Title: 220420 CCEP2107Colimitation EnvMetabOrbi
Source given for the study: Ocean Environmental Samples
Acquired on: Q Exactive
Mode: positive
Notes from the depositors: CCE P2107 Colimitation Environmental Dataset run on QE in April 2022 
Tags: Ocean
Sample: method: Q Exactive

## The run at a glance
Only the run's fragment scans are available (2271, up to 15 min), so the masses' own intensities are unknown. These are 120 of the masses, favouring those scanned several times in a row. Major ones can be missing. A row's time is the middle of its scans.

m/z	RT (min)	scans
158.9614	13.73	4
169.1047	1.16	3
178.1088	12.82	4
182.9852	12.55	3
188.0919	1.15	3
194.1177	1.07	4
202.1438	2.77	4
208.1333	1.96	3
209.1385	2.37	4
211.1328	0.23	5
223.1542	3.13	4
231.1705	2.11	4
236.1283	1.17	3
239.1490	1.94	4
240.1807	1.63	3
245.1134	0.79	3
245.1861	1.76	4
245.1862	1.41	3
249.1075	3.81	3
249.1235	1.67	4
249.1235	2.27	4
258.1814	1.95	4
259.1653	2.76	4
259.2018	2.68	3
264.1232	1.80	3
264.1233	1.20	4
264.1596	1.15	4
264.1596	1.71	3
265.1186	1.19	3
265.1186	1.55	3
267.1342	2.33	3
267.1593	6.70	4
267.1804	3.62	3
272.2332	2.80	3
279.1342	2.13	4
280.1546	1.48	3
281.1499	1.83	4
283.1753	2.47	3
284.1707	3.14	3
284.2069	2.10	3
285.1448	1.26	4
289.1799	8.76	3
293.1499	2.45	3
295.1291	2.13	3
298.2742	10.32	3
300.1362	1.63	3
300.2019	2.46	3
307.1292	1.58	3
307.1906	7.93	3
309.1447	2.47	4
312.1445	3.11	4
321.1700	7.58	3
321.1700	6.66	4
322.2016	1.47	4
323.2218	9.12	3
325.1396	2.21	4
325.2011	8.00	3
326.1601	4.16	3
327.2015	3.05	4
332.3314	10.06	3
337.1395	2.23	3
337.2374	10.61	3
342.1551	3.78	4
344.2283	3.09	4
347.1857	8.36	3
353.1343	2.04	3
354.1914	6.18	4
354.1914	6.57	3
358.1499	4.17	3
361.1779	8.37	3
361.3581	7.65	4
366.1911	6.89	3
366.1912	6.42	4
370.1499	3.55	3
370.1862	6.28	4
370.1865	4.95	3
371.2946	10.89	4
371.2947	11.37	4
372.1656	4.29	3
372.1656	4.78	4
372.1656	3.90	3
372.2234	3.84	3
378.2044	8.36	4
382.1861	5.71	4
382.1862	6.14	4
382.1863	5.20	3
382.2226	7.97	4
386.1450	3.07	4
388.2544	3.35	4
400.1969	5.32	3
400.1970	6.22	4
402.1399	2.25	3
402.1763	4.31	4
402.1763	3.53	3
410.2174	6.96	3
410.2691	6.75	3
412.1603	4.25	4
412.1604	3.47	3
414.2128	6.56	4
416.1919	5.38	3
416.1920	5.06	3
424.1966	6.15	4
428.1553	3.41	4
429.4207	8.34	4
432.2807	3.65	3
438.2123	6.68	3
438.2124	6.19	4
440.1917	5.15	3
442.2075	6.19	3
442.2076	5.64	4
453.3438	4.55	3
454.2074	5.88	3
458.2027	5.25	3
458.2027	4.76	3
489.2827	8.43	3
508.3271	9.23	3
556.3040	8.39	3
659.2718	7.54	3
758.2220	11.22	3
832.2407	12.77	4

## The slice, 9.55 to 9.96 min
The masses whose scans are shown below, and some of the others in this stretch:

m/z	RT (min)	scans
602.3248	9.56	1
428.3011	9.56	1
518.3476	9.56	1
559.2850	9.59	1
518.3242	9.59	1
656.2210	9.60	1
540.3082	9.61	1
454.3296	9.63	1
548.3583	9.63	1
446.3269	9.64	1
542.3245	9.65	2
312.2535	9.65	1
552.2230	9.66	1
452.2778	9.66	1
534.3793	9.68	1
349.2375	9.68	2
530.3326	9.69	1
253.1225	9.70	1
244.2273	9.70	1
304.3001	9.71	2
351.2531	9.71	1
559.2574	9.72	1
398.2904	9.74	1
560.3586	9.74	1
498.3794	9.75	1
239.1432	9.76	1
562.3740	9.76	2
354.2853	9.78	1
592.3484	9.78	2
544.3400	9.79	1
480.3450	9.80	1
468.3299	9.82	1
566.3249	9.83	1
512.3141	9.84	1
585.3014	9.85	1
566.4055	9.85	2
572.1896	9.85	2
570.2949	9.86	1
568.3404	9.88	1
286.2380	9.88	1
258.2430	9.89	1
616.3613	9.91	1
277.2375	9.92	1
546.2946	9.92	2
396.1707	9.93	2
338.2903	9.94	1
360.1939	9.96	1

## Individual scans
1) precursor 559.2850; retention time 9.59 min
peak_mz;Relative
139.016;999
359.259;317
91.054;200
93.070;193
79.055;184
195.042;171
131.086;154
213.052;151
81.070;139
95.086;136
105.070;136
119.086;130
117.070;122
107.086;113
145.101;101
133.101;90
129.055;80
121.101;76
Ion formula probably C28H48O7PS+. Confidence 0.85.
Annotated peaks: m/z 79.055 C6H7+; m/z 81.070 C6H9+; m/z 91.054 C7H7+; m/z 93.070 C7H9+; m/z 95.086 C7H11+; m/z 105.070 C8H9+; m/z 107.086 C8H11+; m/z 117.070 C9H9+; m/z 119.086 C9H11+; m/z 121.101 C9H13+; m/z 129.055 C6H9O3+; m/z 131.086 C10H11+; m/z 133.101 C10H13+; m/z 139.016 C3H8O4P+; m/z 145.101 C11H13+; m/z 195.042 C6H12O5P+; m/z 213.052 C6H14O6P+; m/z 359.259 C23H35O3+

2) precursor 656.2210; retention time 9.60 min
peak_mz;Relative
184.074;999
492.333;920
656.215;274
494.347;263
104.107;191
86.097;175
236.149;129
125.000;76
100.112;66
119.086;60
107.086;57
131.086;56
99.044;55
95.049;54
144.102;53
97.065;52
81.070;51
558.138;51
Small ions: 144.102 C7H14NO2+, 131.086 C10H11+, 119.086 C9H11+, 107.086 C8H11+, 104.107 C5H14NO+, 100.112 C6H14N+, 99.044 C5H7O2+, 97.065 C6H9O+, 95.049 C6H7O+, 86.097 C5H12N+, 81.070 C6H9+. Commonly read as 104.107 (choline), though other structures fit.

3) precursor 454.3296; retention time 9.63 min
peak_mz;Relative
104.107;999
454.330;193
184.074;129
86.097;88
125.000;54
Probably LPC O-14:0, C22H48NO6P, as [M+H]+. Confidence 0.80.
Annotated peaks: m/z 86.097 C5H12N+; m/z 104.107 C5H14NO+; m/z 125.000 C2H6O4P+; m/z 184.074 C5H15NO4P+; m/z 454.330 C22H49NO6P+ precursor

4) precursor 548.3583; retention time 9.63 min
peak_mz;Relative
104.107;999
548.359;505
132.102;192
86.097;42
Ion formula probably C31H50NO7+. This ion alone may not settle the call. Confidence 0.71.
Annotated peaks: m/z 86.097 C5H12N+; m/z 104.107 C5H14NO+; m/z 132.102 C6H14NO2+; m/z 548.359 C31H50NO7+ precursor

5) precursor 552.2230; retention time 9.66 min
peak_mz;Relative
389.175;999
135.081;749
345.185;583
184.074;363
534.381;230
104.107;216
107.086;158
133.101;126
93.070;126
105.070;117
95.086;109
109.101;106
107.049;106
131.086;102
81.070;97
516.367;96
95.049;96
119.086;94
Candidate ion formulas, none certain: C30H34NO9+, score 0.72. Under C30H34NO9+: peaks explained: 389.175 C25H25O4+, 345.185 C24H25O2+, 135.081 C9H11O+, 133.101 C10H13+, 131.086 C10H11+, 119.086 C9H11+, 109.101 C8H13+, 107.086 C8H11+, 107.049 C7H7O+, 105.070 C8H9+, 104.107 C5H14NO+, 95.086 C7H11+, 95.049 C6H7O+, 93.070 C7H9+, 81.070 C6H9+.

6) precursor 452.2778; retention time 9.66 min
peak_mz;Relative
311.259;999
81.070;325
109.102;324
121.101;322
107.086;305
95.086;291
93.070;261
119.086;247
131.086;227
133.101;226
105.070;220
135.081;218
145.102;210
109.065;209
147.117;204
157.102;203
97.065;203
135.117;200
lysophosphatidylethanolamine; LPE 16:1; C21H42NO7P; [M+H]+.
Annotated peaks: m/z 81.070 C6H9+; m/z 93.070 C7H9+; m/z 95.086 C7H11+; m/z 97.065 C6H9O+; m/z 105.070 C8H9+; m/z 107.086 C8H11+; m/z 109.065 C7H9O+; m/z 109.102 C8H13+; m/z 119.086 C9H11+; m/z 121.101 C9H13+; m/z 131.086 C10H11+; m/z 133.101 C10H13+; m/z 135.081 C9H11O+; m/z 135.117 C10H15+; m/z 145.102 C11H13+; m/z 147.117 C11H15+; m/z 157.102 C12H13+; m/z 311.259 C19H35O3+

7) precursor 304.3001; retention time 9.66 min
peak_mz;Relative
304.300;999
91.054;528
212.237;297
Benzododecinium, CCCCCCCCCCCC[N+](C)(C)Cc1ccccc1 or a close isomer (C21H38N, [M]+). Confidence 0.97. Likely class: Benzene and substituted derivatives.
Annotated peaks: m/z 91.054 C7H7+; m/z 212.237 C14H30N+; m/z 304.300 C21H38N+ precursor

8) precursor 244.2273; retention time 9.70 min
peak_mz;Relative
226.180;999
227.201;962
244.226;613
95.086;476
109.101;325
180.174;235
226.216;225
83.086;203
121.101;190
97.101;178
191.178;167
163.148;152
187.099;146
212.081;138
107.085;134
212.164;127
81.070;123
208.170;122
Composition C14H30NO2+; not identified further. Confidence 1.00. Likely class: Organonitrogen compounds.
Annotated peaks: m/z 81.070 C6H9+; m/z 83.086 C6H11+; m/z 95.086 C7H11+; m/z 97.101 C7H13+; m/z 107.085 C8H11+; m/z 109.101 C8H13+; m/z 121.101 C9H13+; m/z 163.148 C12H19+; m/z 180.174 C12H22N+; m/z 226.216 C14H28NO+; m/z 227.201 C14H27O2+; m/z 244.226 C14H30NO2+ precursor

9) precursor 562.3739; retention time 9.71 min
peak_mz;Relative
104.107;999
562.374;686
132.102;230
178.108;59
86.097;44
Tentatively LDGCC 22:6, CCC=CCC=CCC=CCC=CCC=CCC=CCCC(=O)OCC(O)COC(OCC[N+](C)(C)C)C(=O)[O-] or a related isomer (C32H51NO7, [M+H]+). Confidence 0.66. Likely class: Glycerolipids.
Annotated peaks: m/z 86.097 C5H12N+; m/z 104.107 C5H14NO+; m/z 132.102 C6H14NO2+; m/z 178.108 C7H16NO4+; m/z 562.374 C32H52NO7+ precursor

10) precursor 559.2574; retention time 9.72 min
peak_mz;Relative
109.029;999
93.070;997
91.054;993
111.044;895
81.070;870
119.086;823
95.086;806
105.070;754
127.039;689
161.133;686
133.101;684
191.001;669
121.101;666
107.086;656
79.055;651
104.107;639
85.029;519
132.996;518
Small ions: 161.133 C12H17+, 133.101 C10H13+, 127.039 C6H7O3+, 121.101 C9H13+, 119.086 C9H11+, 111.044 C6H7O2+, 109.029 C6H5O2+, 107.086 C8H11+, 105.070 C8H9+, 104.107 C5H14NO+, 95.086 C7H11+, 93.070 C7H9+, 91.054 C7H7+, 85.029 C4H5O2+, 81.070 C6H9+, 79.055 C6H7+. Commonly read as 104.107 (choline), 91.054 (benzyl or tropylium), though other structures fit.

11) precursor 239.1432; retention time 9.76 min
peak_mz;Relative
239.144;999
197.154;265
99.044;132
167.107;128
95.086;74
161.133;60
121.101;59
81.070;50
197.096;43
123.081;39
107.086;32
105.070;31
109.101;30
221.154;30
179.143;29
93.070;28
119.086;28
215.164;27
Composition C17H19O+; not identified further. This scan alone may not settle the call.

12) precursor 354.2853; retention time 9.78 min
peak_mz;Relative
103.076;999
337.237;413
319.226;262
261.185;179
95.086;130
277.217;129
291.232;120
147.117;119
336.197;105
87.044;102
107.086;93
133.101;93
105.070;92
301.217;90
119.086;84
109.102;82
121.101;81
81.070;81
Ion formula probably C17H40NO6+. The call may need more than this one scan. Confidence 0.58.
Annotated peaks: m/z 81.070 C6H9+; m/z 87.044 C4H7O2+; m/z 95.086 C7H11+; m/z 103.076 C5H11O2+; m/z 105.070 C8H9+; m/z 107.086 C8H11+; m/z 109.102 C8H13+; m/z 119.086 C9H11+; m/z 121.101 C9H13+; m/z 133.101 C10H13+; m/z 147.117 C11H15+
Chance of each structure for C17H36O6 [M+NH4]+: CCCCOCCOCCOCOCCOCCOCCCC, p=26%; CC(C)COCCOCCOCOCCOCCOCC(C)C, p=7%; not listed, p=67%

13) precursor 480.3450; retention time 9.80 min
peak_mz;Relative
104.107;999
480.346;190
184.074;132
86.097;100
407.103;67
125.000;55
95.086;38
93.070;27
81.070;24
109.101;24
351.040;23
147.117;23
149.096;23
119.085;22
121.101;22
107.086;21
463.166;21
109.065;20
Probably LPC O-16:1, C24H50NO6P, as [M+H]+. Confidence 0.77.
Annotated peaks: m/z 86.097 C5H12N+; m/z 104.107 C5H14NO+; m/z 125.000 C2H6O4P+; m/z 184.074 C5H15NO4P+; m/z 480.346 C24H51NO6P+ precursor

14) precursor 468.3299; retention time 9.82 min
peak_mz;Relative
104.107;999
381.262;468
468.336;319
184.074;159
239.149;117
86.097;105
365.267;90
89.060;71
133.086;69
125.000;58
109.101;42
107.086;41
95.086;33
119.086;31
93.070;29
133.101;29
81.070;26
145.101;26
C24H47NNaO6+; most likely C24H47NO6 as [M+Na]+. No structure assigned. This ion alone may not settle the call. Confidence 0.78.
Annotated peaks: m/z 86.097 C5H12N+; m/z 104.107 C5H14NO+; m/z 107.086 C8H11+; m/z 109.101 C8H13+; m/z 239.149 C10H23O6+; m/z 365.267 C20H38NaO4+; m/z 381.262 C20H38NaO5+

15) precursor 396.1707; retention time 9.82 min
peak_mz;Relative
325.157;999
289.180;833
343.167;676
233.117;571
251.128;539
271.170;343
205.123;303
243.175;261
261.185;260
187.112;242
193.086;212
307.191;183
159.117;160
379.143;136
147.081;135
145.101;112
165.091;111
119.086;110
Ion formula probably C18H32Cl2NO4+. Confidence 0.80.
Annotated peaks: m/z 119.086 C9H11+; m/z 145.101 C11H13+; m/z 147.081 C10H11O+; m/z 159.117 C12H15+; m/z 165.091 C10H13O2+; m/z 187.112 C13H15O+; m/z 193.086 C11H13O3+; m/z 205.123 C13H17O2+; m/z 243.175 C17H23O+; m/z 261.185 C17H25O2+

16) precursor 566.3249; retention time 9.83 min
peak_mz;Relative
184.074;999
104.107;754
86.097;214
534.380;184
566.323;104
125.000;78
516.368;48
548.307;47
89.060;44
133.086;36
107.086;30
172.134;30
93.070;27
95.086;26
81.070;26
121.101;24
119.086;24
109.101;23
A weak lead: LPC 22:7, C30H48NO7P, [M+H]+. Confidence 0.73.
Annotated peaks: m/z 86.097 C5H12N+; m/z 104.107 C5H14NO+; m/z 125.000 C2H6O4P+; m/z 184.074 C5H15NO4P+; m/z 566.323 C30H49NO7P+ precursor

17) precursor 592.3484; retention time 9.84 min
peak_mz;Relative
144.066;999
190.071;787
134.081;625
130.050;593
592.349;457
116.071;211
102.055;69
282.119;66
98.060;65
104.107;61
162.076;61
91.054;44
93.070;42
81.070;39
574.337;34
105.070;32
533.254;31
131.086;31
Ion formula probably C32H50NO9+. This scan alone may not settle the call. Confidence 0.74.
Annotated peaks: m/z 91.054 C7H7+; m/z 93.070 C7H9+; m/z 98.060 C5H8NO+; m/z 102.055 C4H8NO2+; m/z 104.107 C5H14NO+; m/z 116.071 C5H10NO2+; m/z 130.050 C5H8NO3+; m/z 134.081 C5H12NO3+; m/z 144.066 C6H10NO3+; m/z 162.076 C6H12NO4+; m/z 190.071 C7H12NO5+; m/z 282.119 C10H20NO8+; m/z 592.349 C32H50NO9+ precursor

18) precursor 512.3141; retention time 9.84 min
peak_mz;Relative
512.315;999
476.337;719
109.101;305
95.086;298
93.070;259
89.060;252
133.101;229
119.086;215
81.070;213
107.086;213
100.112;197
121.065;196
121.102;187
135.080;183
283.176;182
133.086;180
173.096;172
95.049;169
Mass differences fit HCl to 476.337. Small ions: 135.080 C9H11O+, 133.101 C10H13+, 133.086 C6H13O3+, 121.102 C9H13+, 121.065 C8H9O+, 119.086 C9H11+, 109.101 C8H13+, 107.086 C8H11+, 100.112 C6H14N+, 95.086 C7H11+, 95.049 C6H7O+, 93.070 C7H9+, 89.060 C4H9O2+, 81.070 C6H9+. Commonly read as 133.086 (polyethylene glycol unit), 89.060 (polyethylene glycol unit), though other structures fit.

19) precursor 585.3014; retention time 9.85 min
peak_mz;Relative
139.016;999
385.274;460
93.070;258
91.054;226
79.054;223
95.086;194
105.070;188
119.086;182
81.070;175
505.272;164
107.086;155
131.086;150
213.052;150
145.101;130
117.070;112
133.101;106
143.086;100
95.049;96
Small ions: 145.101 C11H13+, 143.086 C11H11+, 133.101 C10H13+, 131.086 C10H11+, 119.086 C9H11+, 117.070 C9H9+, 107.086 C8H11+, 105.070 C8H9+, 95.086 C7H11+, 95.049 C6H7O+, 93.070 C7H9+, 91.054 C7H7+, 81.070 C6H9+, 79.054 C6H7+. Commonly read as 91.054 (benzyl or tropylium), though other structures fit.

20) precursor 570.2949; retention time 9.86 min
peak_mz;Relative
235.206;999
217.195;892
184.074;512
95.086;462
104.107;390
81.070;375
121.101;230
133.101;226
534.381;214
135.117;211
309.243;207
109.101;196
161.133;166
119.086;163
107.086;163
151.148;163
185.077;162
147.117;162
Candidate ion formulas, none certain: C28H45ClN3O7+, score 0.12. Small ions: 161.133 C12H17+, 151.148 C11H19+, 147.117 C11H15+, 135.117 C10H15+, 133.101 C10H13+, 121.101 C9H13+, 119.086 C9H11+, 109.101 C8H13+, 107.086 C8H11+, 104.107 C5H14NO+, 95.086 C7H11+, 81.070 C6H9+. Commonly read as 104.107 (choline), though other structures fit.

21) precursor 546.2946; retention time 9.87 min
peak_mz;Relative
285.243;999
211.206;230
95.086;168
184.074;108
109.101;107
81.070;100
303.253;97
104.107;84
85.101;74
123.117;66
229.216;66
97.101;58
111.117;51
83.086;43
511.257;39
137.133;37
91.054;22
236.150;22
A weak lead: SQMG 14:0, C23H44O11S, [M+NH4]+. Confidence 0.66.
Annotated peaks: m/z 81.070 C6H9+; m/z 83.086 C6H11+; m/z 85.101 C6H13+; m/z 95.086 C7H11+; m/z 97.101 C7H13+; m/z 109.101 C8H13+; m/z 111.117 C8H15+; m/z 123.117 C9H15+; m/z 211.206 C14H27O+; m/z 229.216 C14H29O2+; m/z 285.243 C17H33O3+; m/z 303.253 C17H35O4+

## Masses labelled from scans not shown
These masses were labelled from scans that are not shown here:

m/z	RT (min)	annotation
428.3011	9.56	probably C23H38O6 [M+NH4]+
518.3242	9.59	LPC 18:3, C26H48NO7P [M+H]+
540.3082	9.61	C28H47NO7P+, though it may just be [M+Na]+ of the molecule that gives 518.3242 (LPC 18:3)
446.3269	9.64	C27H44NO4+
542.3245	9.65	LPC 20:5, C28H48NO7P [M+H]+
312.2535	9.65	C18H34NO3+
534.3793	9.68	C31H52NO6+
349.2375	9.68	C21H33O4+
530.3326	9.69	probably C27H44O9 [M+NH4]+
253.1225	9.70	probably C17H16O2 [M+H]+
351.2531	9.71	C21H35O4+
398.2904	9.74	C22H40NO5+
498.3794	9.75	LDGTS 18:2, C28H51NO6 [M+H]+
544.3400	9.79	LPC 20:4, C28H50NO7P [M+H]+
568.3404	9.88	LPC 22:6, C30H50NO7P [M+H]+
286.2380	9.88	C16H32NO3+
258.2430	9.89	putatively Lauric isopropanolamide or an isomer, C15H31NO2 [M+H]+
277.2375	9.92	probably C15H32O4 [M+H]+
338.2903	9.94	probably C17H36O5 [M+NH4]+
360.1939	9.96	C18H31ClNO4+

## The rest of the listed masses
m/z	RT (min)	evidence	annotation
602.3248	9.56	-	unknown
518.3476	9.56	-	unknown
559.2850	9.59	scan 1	tentatively C28H48O7PS+
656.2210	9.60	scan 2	unknown
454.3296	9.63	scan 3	likely LPC O-14:0, C22H48NO6P [M+H]+
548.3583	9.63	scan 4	tentatively C31H50NO7+
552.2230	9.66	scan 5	unknown
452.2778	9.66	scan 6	LPE 16:1, C21H42NO7P [M+H]+
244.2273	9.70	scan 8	C14H30NO2+
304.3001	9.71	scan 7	Benzododecinium or an isomer, C21H38N [M]+, usually a lab contaminant
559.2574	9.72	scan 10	unknown
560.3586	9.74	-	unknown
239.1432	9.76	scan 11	probably C17H19O+
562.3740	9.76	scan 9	tentatively LDGCC 22:6 or an isomer, C32H51NO7 [M+H]+
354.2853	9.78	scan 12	tentatively C17H40NO6+
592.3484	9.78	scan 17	tentatively C32H50NO9+
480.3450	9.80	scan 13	likely LPC O-16:1, C24H50NO6P [M+H]+
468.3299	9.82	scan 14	probably C24H47NO6 [M+Na]+
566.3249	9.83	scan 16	tentatively LPC 22:7, C30H48NO7P [M+H]+
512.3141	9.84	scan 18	unknown
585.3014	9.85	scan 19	unknown
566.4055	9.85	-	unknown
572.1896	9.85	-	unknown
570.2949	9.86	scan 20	unknown
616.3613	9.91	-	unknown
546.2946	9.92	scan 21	tentatively SQMG 14:0, C23H44O11S [M+NH4]+
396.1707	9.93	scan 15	tentatively C18H32Cl2NO4+